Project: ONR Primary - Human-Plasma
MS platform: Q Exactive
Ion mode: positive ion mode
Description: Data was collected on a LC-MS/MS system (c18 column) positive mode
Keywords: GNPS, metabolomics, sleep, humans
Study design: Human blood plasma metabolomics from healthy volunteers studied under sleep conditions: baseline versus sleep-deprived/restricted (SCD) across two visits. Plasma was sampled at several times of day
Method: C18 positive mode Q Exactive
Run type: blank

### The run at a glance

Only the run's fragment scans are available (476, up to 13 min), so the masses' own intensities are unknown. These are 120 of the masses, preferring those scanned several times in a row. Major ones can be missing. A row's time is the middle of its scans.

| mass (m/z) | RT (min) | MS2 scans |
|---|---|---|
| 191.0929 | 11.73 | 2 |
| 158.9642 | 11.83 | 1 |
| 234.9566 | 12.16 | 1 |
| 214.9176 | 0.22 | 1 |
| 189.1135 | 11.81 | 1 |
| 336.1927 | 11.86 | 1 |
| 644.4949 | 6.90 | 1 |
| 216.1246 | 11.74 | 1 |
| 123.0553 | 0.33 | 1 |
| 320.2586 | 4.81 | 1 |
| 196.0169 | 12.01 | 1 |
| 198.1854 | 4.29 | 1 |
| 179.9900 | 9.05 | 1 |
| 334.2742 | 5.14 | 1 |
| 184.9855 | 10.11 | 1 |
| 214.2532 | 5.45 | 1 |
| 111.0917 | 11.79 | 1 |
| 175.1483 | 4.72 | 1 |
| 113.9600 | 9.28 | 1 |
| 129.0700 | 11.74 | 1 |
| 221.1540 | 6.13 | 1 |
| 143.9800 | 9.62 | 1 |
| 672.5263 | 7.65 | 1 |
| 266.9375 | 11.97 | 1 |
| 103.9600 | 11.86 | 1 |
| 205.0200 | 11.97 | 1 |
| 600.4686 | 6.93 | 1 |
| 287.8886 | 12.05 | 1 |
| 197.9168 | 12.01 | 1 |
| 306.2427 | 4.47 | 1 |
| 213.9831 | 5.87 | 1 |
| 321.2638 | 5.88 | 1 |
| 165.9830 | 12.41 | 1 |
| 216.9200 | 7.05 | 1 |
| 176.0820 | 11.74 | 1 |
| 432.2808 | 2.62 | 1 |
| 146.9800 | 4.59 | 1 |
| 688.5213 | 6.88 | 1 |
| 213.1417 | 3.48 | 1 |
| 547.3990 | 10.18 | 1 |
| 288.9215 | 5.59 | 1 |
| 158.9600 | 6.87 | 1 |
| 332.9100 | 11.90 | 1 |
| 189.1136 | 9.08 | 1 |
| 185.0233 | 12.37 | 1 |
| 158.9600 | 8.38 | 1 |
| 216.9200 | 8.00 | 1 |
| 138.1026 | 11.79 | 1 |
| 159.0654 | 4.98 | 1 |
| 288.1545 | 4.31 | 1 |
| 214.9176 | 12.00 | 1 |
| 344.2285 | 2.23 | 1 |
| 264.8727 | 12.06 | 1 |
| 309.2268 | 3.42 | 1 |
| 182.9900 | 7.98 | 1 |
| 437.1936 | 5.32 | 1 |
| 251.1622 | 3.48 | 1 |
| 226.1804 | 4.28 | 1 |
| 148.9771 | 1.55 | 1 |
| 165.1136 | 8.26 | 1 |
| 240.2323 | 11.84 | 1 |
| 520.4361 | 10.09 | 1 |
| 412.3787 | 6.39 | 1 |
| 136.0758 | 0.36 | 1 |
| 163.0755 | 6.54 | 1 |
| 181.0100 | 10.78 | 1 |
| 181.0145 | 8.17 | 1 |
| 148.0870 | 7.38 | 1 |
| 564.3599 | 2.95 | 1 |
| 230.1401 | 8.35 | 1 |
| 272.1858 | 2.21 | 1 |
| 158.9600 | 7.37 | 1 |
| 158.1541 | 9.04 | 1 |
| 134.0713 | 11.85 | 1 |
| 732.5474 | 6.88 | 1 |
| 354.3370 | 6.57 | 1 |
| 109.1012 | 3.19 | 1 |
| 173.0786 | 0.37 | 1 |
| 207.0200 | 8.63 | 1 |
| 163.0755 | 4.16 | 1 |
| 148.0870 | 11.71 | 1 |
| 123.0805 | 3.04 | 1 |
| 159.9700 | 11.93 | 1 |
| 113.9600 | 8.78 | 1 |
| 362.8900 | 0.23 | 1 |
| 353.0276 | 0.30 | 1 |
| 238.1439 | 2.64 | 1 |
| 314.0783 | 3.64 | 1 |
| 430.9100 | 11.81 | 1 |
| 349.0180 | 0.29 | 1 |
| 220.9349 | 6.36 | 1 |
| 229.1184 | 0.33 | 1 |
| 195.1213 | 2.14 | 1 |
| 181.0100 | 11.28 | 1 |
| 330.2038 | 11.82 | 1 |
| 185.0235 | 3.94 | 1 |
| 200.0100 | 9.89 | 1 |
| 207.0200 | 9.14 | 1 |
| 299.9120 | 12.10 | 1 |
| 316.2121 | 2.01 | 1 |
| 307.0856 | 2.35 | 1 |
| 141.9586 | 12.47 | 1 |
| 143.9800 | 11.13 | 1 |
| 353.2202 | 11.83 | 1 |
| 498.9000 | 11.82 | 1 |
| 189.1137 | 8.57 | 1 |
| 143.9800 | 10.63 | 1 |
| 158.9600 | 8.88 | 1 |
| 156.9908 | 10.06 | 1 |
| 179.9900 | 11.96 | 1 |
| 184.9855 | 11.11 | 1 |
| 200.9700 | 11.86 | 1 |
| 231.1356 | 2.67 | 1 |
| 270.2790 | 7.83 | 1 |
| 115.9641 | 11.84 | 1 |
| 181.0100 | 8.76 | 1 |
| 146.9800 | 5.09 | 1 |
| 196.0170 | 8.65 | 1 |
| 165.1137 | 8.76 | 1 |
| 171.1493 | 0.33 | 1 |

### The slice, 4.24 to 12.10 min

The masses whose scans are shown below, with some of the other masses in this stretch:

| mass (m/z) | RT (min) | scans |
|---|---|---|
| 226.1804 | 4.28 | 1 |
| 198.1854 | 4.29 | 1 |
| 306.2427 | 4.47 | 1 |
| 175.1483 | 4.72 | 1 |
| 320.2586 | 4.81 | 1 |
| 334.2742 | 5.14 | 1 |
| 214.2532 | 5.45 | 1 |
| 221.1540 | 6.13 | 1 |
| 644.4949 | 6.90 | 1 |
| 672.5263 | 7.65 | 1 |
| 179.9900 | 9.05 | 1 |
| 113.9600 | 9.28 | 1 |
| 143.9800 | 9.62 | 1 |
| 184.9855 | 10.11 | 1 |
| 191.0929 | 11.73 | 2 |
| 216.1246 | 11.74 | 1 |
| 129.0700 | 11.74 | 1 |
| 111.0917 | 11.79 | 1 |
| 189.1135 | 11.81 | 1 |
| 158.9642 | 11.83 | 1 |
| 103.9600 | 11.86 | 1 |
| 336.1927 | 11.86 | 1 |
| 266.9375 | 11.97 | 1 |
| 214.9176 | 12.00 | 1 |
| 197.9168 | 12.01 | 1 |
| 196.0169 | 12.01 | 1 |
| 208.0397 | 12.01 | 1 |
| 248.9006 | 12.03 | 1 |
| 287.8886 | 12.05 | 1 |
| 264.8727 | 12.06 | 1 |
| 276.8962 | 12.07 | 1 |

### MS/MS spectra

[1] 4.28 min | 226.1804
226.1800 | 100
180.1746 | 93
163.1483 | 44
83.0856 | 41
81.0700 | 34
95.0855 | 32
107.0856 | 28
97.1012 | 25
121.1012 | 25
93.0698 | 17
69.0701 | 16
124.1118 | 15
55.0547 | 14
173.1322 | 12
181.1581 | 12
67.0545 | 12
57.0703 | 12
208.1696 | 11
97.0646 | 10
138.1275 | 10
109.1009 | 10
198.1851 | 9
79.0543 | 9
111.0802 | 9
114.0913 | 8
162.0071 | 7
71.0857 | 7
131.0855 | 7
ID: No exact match. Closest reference: FA 13:1;O2 ([M+H-H2O]+ 227.1642), shifted by -0.9840 (+HN -O). 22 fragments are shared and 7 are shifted. That gives C13H24NO2+. Probably O replaced by NH (such as acid to amide); the site is not known. Treat the relationship as a lead only.
Peak assignments: 55.0547 C4H7+; 57.0703 C4H9+; 67.0545 C5H7+; 69.0701 C5H9+; 71.0857 C5H11+; 79.0543 C6H7+; 81.0700 C6H9+; 83.0856 C6H11+; 93.0698 C7H9+; 95.0855 C7H11+; 97.0646 C6H9O+; 97.1012 C7H13+; 107.0856 C8H11+; 109.1009 C8H13+; 111.0802 C7H11O+; 114.0913 C6H12NO+; 121.1012 C9H13+; 124.1118 C8H14N+; 138.1275 C9H16N+ (loss of C4H8O2); 163.1483 C12H19+ (loss of CH5NO2); 180.1746 C12H22N+ (loss of CH2O2); 181.1581 C12H21O+ (loss of CH3NO); 226.1800 C13H24NO2+ (precursor)

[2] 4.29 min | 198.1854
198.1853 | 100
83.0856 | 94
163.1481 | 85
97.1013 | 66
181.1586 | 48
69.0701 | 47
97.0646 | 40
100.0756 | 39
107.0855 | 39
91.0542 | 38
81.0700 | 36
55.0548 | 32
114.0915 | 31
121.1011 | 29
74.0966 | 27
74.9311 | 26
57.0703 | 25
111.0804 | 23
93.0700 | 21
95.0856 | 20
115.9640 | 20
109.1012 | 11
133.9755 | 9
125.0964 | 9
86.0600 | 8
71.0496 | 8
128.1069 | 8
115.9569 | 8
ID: The ion is C12H24NO+. Likely class: Fatty Acyls.
Peak assignments: 55.0548 C4H7+; 57.0703 C4H9+; 69.0701 C5H9+; 71.0496 C4H7O+; 74.0966 C4H12N+; 81.0700 C6H9+; 83.0856 C6H11+; 86.0600 C4H8NO+; 91.0542 C7H7+; 93.0700 C7H9+; 95.0856 C7H11+; 97.0646 C6H9O+; 97.1013 C7H13+; 100.0756 C5H10NO+ (loss of C7H14); 107.0855 C8H11+; 109.1012 C8H13+ (loss of C4H11NO); 111.0804 C7H11O+ (loss of C5H13N); 114.0915 C6H12NO+ (loss of C6H12); 121.1011 C9H13+; 125.0964 C8H13O+ (loss of C4H11N); 128.1069 C7H14NO+ (loss of C5H10); 163.1481 C12H19+ (loss of H2O + NH3); 181.1586 C12H21O+ (loss of NH3); 198.1853 C12H24NO+ (precursor)
Ranked candidates for C12H25NO2 [M+H-H2O]+: 3-hydroxydodecanamide, CCCCCCCCCC(O)CC(N)=O (0.07); CCCCCCC(O)CCCCC(N)=O (in silico) (0.03); not listed (0.90)

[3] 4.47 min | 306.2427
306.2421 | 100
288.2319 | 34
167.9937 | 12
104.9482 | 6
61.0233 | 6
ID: The ion is C19H32NO2+.
Peak assignments: 288.2319 C19H30NO+ (loss of H2O); 306.2421 C19H32NO2+ (precursor)

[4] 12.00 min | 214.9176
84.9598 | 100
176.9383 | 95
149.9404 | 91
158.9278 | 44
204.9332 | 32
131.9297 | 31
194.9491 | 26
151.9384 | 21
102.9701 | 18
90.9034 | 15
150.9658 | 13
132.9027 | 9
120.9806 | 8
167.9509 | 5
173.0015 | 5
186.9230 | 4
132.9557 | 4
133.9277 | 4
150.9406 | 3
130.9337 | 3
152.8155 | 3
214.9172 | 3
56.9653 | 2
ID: Likely inorganic or metal-containing ion.

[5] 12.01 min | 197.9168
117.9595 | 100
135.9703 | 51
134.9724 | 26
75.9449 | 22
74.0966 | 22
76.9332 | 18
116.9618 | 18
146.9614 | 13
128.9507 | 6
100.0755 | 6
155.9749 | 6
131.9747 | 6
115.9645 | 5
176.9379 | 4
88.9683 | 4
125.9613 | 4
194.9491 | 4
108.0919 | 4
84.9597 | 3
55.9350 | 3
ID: Likely inorganic or metal-containing ion.

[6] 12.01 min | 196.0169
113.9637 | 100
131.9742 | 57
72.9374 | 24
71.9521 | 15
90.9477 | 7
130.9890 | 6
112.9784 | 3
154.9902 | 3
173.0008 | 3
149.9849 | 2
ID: Likely inorganic or metal-containing ion.

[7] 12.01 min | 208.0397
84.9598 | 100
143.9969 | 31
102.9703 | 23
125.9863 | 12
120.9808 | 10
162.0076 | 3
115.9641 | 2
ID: Probably not a sample metabolite as such: calcium adduct ion, CaC7H10N3O2+.

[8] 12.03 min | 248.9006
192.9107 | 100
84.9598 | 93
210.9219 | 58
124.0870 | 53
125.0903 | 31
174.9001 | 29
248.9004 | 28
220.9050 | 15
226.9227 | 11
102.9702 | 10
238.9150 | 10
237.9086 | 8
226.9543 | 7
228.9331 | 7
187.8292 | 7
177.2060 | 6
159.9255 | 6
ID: Likely inorganic or metal-containing ion.

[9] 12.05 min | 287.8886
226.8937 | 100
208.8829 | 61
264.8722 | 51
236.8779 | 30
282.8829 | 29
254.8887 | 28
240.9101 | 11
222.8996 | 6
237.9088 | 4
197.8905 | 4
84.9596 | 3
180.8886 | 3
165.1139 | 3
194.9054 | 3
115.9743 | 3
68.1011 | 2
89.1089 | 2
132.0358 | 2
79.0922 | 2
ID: Likely inorganic or metal-containing ion.

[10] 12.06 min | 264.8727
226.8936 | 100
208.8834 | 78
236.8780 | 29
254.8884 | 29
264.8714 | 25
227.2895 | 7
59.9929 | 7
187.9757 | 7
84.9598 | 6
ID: Likely inorganic or metal-containing ion.

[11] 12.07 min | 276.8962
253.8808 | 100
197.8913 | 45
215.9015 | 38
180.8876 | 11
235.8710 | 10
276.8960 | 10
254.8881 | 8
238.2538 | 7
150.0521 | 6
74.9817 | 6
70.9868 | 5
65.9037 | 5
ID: Likely inorganic or metal-containing ion.

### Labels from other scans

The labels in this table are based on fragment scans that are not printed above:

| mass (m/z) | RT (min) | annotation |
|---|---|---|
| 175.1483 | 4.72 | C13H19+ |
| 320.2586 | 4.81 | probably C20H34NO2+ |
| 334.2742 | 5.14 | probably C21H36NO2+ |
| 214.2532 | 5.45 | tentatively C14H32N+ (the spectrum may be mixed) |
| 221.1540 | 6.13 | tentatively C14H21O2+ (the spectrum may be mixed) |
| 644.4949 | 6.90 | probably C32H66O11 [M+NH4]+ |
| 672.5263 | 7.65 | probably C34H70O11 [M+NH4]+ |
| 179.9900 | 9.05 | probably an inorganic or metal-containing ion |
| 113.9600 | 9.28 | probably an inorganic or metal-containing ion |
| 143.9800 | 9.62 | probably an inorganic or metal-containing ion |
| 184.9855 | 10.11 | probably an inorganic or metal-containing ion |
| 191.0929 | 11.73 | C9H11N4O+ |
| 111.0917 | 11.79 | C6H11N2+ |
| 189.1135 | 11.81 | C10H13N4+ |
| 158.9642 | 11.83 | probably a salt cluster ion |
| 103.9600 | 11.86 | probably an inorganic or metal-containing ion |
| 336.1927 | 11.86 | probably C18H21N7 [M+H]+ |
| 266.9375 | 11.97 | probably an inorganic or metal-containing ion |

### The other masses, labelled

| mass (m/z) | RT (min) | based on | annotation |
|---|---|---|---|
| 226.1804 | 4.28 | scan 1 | C13H24NO2+ |
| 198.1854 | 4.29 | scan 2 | C12H24NO+ |
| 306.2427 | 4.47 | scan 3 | C19H32NO2+ |
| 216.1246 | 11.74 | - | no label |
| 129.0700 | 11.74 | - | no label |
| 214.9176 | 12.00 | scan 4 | probably an inorganic or metal-containing ion |
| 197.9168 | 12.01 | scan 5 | probably an inorganic or metal-containing ion |
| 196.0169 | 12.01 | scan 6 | probably an inorganic or metal-containing ion |
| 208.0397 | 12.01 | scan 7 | probably a calcium adduct ion |
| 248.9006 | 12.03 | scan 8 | probably an inorganic or metal-containing ion |
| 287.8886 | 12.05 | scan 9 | probably an inorganic or metal-containing ion |
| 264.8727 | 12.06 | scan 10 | probably an inorganic or metal-containing ion |
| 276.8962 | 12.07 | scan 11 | probably an inorganic or metal-containing ion |